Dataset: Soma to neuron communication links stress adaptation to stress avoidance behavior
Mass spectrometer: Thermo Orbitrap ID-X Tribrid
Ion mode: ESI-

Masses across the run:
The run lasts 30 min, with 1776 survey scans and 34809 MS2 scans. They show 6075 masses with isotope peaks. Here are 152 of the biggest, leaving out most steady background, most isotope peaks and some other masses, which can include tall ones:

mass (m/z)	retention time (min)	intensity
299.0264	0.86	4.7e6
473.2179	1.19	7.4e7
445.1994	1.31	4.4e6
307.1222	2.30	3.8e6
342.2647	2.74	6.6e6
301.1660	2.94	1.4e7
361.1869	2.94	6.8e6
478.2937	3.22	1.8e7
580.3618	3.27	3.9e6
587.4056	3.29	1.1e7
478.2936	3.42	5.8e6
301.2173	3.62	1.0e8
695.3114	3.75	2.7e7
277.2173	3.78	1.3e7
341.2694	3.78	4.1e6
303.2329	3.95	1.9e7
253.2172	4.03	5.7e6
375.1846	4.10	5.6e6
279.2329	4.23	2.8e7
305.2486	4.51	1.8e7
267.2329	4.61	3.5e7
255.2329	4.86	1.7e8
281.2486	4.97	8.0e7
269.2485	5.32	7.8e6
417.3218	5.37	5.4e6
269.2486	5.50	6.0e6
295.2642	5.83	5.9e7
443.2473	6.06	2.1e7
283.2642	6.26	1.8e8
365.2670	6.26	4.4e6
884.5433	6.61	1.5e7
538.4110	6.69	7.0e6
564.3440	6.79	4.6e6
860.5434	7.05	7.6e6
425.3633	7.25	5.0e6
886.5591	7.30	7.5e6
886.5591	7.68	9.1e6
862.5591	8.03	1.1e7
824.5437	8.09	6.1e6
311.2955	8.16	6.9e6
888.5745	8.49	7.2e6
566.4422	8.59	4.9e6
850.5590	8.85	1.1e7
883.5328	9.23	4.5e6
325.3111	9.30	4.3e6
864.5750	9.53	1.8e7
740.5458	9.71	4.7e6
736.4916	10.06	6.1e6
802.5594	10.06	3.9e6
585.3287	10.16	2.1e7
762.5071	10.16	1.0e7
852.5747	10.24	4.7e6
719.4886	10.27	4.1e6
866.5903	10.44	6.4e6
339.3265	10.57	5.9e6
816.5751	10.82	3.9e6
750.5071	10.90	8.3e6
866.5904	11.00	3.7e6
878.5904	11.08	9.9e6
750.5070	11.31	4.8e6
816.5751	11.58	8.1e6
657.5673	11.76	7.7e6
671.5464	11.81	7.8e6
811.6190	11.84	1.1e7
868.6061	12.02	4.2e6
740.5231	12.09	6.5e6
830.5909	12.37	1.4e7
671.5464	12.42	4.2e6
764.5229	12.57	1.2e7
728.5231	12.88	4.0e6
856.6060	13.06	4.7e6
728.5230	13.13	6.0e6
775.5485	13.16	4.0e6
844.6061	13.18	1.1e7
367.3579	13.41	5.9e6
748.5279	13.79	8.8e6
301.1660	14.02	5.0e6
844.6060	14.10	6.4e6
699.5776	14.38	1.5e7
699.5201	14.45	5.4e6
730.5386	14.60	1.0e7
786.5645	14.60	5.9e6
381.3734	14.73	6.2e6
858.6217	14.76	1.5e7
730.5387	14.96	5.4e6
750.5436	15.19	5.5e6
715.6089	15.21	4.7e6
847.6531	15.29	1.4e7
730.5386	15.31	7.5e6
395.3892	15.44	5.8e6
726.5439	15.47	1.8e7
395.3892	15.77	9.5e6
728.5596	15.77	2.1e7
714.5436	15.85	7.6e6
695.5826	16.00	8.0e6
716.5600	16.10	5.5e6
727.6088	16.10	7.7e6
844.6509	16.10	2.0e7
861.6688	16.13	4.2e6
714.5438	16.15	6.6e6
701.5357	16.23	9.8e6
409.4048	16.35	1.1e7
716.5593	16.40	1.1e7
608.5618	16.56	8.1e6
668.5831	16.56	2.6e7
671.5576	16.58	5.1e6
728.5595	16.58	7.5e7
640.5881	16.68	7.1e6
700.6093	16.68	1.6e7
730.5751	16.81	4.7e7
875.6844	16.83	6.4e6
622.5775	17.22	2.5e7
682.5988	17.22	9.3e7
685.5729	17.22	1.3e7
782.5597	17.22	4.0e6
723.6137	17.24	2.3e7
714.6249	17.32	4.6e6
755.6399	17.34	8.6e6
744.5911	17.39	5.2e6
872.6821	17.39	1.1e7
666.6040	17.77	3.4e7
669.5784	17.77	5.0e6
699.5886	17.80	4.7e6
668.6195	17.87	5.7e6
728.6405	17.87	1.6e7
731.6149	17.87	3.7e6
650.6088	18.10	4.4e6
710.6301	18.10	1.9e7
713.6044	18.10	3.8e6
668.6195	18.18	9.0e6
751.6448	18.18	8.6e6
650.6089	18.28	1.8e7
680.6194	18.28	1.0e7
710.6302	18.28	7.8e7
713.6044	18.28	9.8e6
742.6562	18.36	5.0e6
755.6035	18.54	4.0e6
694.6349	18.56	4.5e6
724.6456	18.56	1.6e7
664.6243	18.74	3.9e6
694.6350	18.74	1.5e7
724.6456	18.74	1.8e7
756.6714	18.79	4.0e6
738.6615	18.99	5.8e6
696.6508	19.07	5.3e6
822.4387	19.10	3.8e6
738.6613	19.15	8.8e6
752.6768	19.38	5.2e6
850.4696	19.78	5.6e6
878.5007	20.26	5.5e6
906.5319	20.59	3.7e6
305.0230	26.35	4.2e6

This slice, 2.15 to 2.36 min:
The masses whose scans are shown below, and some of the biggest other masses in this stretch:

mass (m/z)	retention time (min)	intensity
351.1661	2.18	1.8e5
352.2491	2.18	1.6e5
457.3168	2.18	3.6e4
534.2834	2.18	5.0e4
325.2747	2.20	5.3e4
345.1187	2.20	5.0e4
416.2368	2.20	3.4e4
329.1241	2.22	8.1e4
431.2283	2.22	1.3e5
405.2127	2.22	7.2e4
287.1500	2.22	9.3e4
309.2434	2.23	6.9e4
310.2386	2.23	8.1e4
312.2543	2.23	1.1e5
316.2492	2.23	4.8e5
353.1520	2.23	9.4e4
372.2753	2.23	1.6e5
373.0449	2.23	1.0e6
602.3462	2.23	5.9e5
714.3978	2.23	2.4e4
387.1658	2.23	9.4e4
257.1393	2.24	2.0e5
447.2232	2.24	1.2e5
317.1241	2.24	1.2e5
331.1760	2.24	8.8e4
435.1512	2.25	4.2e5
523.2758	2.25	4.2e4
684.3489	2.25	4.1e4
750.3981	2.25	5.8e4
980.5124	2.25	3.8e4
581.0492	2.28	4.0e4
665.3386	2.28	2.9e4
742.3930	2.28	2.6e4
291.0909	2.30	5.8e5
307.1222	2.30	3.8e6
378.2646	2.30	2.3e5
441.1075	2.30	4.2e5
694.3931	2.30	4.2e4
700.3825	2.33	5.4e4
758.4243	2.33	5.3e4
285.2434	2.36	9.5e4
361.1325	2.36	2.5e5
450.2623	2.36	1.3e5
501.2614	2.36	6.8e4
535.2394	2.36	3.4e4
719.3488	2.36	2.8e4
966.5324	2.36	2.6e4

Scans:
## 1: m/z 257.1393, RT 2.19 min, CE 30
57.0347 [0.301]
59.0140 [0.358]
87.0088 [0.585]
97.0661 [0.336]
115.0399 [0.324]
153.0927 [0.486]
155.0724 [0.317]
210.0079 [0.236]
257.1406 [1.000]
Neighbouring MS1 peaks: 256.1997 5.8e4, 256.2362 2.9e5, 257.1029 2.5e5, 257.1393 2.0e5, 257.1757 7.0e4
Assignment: The ion is C13H21O5-. (p = 0.95).
Peak formulas, by exact mass: 57.0347: C3H5O-; 59.0140: C2H3O2-; 87.0088: C3H3O3-; 97.0661: C6H9O-; 115.0399: C5H7O3-; 153.0927: C9H13O2-; 257.1406: precursor

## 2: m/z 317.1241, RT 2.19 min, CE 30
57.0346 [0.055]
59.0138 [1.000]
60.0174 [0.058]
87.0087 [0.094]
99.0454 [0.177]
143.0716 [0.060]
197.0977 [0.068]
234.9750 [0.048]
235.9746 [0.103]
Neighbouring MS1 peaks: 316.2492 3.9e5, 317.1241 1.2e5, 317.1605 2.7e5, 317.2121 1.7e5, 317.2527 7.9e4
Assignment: The ion is C14H21O8-. A better scan would help confirm this. (p = 0.93) The spectrum may be mixed.
Peak formulas, by exact mass: 57.0346: C3H5O-; 59.0138: C2H3O2-; 87.0087: C3H3O3-; 99.0454: C5H7O2-; 143.0716: C7H11O3-

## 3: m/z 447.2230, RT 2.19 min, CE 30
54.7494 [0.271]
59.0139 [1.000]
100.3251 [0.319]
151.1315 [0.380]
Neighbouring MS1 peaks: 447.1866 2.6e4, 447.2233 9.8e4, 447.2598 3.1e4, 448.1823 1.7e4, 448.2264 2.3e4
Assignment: The ion is C21H35O10-. A better scan would help confirm this. (p = 0.94).
Peak formulas, by exact mass: 59.0139: C2H3O2-

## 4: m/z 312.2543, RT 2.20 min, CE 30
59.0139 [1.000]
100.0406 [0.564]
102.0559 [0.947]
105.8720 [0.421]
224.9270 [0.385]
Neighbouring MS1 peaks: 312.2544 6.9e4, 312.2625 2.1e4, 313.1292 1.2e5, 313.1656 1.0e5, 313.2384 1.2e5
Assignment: Ion formula probably C18H34NO3-. (p = 0.73).
Peak formulas, by exact mass: 59.0139: C2H3O2-; 100.0406: C4H6NO2-; 102.0559: C4H8NO2-
Chance of each structure for C18H35NO3 [M-H]-: 0.28 GABA-C14:0, CCCCCCCCCCCCCC(=O)NCCCC(=O)O; 0.06 3-[methyl(tetradecanoyl)amino]propanoic acid, CCCCCCCCCCCCCC(=O)N(C)CCC(=O)O; 0.66 something else

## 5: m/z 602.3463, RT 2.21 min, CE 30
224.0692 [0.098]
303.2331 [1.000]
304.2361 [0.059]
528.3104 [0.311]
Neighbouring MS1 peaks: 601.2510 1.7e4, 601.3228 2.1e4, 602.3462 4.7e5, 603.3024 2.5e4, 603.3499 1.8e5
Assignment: Probably LPC 20:4, C28H50NO7P, as [M+CH3COO]-. (p = 0.81).
Peak formulas, by exact mass: 224.0692: C7H15NO5P-; 303.2331: C20H31O2-; 528.3104: C27H47NO7P- (C3H6O2 lost)

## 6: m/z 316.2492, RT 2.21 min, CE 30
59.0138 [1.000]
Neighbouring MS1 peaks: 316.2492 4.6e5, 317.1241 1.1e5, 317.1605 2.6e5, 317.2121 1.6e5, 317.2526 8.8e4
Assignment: C17H34NO4-; most likely C17H35NO4 as [M-H]-. No structure assigned. A better scan would help confirm this. (p = 0.89).
Peak formulas, by exact mass: 59.0138: C2H3O2-

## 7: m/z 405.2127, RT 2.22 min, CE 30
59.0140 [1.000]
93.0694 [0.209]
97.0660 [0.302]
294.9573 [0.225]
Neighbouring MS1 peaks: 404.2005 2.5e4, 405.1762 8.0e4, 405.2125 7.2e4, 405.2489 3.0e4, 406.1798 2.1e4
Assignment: Ion formula probably C19H33O9-. (p = 0.67) The spectrum may be mixed.
Peak formulas, by exact mass: 59.0140: C2H3O2-; 97.0660: C6H9O-

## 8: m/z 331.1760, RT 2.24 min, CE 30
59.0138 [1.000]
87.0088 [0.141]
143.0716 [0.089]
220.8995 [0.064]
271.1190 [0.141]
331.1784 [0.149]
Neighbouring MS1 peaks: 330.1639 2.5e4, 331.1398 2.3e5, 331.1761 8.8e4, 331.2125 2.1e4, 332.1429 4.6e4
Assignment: The ion is C16H27O7-. A better scan would help confirm this. (p = 0.95) The spectrum may be mixed.
Peak formulas, by exact mass: 59.0138: C2H3O2-; 87.0088: C3H3O3-; 143.0716: C7H11O3-; 271.1190: C13H19O6- (C3H8O lost); 331.1784: precursor

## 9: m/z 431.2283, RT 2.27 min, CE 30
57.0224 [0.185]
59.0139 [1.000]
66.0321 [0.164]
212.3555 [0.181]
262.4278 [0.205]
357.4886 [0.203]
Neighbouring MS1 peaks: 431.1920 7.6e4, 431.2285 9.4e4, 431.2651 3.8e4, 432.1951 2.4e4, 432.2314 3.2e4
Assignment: The ion is C21H35O9-. A better scan would help confirm this. (p = 0.96) The spectrum may be mixed.
Peak formulas, by exact mass: 59.0139: C2H3O2-

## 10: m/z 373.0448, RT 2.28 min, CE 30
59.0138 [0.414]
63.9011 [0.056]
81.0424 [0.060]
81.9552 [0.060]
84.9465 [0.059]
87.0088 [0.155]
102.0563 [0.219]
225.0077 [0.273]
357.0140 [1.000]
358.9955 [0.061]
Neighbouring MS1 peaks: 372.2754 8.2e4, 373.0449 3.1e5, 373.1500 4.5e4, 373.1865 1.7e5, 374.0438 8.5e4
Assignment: Ranked ion formulas (unconfirmed): C15H18ClN2O3S2-, score 0.58. The first would be C15H19ClN2O3S2 as [M-H]-. Under C15H18ClN2O3S2-: fragments: 357.0140 C14H14ClN2O3S2-, 225.0077 C9H6ClN2O3-, 102.0563 C4H8NO2-, 87.0088 C3H3O3-, 59.0138 C2H3O2-. The spectrum may be mixed.

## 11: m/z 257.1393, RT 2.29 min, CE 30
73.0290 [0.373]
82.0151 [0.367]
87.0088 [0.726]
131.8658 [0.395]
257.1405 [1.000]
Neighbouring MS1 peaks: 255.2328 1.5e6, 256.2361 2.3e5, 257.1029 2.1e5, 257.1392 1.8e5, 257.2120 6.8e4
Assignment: Ion formula probably C13H21O5-. (p = 0.72) The spectrum may be mixed.
Peak formulas, by exact mass: 73.0290: C3H5O2-; 87.0088: C3H3O3-; 257.1405: precursor

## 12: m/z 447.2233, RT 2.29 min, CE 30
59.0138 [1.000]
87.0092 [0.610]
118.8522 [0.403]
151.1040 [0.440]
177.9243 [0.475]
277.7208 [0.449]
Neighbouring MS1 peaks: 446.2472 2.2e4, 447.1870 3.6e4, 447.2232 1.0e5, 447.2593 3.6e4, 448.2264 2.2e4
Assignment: Ion formula probably C21H35O10-. Some main peaks are unassigned, so the spectrum may be mixed.

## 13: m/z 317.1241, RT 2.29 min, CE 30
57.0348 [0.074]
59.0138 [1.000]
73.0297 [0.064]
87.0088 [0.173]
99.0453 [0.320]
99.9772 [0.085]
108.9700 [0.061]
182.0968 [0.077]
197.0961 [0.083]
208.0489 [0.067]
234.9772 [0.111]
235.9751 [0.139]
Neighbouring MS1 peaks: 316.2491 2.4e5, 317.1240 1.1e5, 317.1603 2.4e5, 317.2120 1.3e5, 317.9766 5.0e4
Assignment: The ion is C14H21O8-. A better scan would help confirm this. (p = 0.93) The spectrum may be mixed.
Peak formulas, by exact mass: 57.0348: C3H5O-; 59.0138: C2H3O2-; 73.0297: C3H5O2-; 87.0088: C3H3O3-; 99.0453: C5H7O2-

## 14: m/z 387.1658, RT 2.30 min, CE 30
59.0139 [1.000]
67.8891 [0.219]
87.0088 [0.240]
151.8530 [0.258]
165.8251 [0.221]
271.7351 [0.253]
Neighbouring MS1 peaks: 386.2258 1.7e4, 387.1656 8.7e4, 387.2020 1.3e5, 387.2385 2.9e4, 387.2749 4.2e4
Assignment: Ion formula probably C18H27O9-. (p = 0.61) The spectrum may be mixed.
Peak formulas, by exact mass: 59.0139: C2H3O2-; 87.0088: C3H3O3-

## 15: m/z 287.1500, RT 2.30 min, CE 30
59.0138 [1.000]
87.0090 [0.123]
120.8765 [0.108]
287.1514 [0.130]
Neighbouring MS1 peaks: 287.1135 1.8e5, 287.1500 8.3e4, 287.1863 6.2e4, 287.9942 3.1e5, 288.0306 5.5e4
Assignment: Ion formula probably C14H23O6-. (p = 0.85) The spectrum may be mixed.
Peak formulas, by exact mass: 59.0138: C2H3O2-; 87.0090: C3H3O3-; 287.1514: precursor

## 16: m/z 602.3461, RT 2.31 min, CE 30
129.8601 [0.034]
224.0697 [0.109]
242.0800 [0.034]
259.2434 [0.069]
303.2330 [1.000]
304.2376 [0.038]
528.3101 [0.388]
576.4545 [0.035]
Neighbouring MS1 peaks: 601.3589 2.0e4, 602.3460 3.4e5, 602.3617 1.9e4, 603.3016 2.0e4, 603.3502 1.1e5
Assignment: Ion formula probably C30H53NO9P-. (p = 0.82).
Peak formulas, by exact mass: 224.0697: C7H15NO5P-; 259.2434: C19H31-; 303.2330: C20H31O2-; 528.3101: C27H47NO7P- (C3H6O2 lost)

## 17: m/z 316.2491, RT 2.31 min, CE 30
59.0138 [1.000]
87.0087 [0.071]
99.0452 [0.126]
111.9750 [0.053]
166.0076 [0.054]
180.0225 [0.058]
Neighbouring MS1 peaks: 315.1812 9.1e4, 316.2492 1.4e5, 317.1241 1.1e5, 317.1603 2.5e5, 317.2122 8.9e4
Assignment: The ion is C17H34NO4-. A better scan would help confirm this. (p = 0.98).
Peak formulas, by exact mass: 59.0138: C2H3O2-; 87.0087: C3H3O3-; 99.0452: C5H7O2-

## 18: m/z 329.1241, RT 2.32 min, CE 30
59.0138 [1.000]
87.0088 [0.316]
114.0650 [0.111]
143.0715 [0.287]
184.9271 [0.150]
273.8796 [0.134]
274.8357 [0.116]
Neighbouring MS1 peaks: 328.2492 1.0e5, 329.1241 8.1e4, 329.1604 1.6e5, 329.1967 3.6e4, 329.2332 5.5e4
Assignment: Ion formula probably C15H21O8-. A better scan would help confirm this. (p = 0.83) The spectrum may be mixed.
Peak formulas, by exact mass: 59.0138: C2H3O2-; 87.0088: C3H3O3-; 143.0715: C7H11O3-

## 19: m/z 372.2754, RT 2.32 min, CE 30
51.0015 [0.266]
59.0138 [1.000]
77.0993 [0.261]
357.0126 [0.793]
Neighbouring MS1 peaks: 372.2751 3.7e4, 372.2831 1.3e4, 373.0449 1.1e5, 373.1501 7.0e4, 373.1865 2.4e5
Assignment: Ion formula probably C20H38NO5-. Some main peaks are unassigned, so the spectrum may be mixed. The spectrum may be mixed.

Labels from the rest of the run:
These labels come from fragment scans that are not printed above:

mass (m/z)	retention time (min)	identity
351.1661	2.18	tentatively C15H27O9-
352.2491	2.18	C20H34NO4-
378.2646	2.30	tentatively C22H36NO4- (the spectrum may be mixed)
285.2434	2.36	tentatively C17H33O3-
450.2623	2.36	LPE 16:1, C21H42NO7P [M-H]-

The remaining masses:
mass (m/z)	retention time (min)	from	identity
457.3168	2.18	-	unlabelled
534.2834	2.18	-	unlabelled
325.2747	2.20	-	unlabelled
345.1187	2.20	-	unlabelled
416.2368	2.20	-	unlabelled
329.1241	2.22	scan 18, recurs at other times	tentatively C15H21O8- (the spectrum may be mixed) (perhaps background, or a peak's tail)
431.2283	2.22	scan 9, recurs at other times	probably C21H35O9- (the spectrum may be mixed) (perhaps background, or a peak's tail)
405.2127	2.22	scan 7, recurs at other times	tentatively C19H33O9- (the spectrum may be mixed) (perhaps background, or a peak's tail)
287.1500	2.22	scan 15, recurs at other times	tentatively C14H23O6- (the spectrum may be mixed) (perhaps background, or a peak's tail)
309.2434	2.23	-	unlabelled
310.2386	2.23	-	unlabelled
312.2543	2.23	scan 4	tentatively C18H34NO3-
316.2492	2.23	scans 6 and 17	probably C17H35NO4 [M-H]-
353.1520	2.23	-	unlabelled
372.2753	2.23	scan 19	tentatively C20H38NO5- (the spectrum may be mixed)
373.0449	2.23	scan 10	unlabelled
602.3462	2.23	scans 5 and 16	likely LPC 20:4, C28H50NO7P [M+CH3COO]-
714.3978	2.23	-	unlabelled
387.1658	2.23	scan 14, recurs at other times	tentatively C18H27O9- (the spectrum may be mixed) (perhaps background, or a peak's tail)
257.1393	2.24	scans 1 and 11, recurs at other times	C13H21O5- (perhaps background, or a peak's tail)
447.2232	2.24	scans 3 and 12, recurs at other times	probably C21H35O10- (perhaps background, or a peak's tail)
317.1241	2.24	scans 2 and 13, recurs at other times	probably C14H21O8- (the spectrum may be mixed) (perhaps background, or a peak's tail)
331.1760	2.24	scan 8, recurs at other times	probably C16H27O7- (the spectrum may be mixed) (perhaps background, or a peak's tail)
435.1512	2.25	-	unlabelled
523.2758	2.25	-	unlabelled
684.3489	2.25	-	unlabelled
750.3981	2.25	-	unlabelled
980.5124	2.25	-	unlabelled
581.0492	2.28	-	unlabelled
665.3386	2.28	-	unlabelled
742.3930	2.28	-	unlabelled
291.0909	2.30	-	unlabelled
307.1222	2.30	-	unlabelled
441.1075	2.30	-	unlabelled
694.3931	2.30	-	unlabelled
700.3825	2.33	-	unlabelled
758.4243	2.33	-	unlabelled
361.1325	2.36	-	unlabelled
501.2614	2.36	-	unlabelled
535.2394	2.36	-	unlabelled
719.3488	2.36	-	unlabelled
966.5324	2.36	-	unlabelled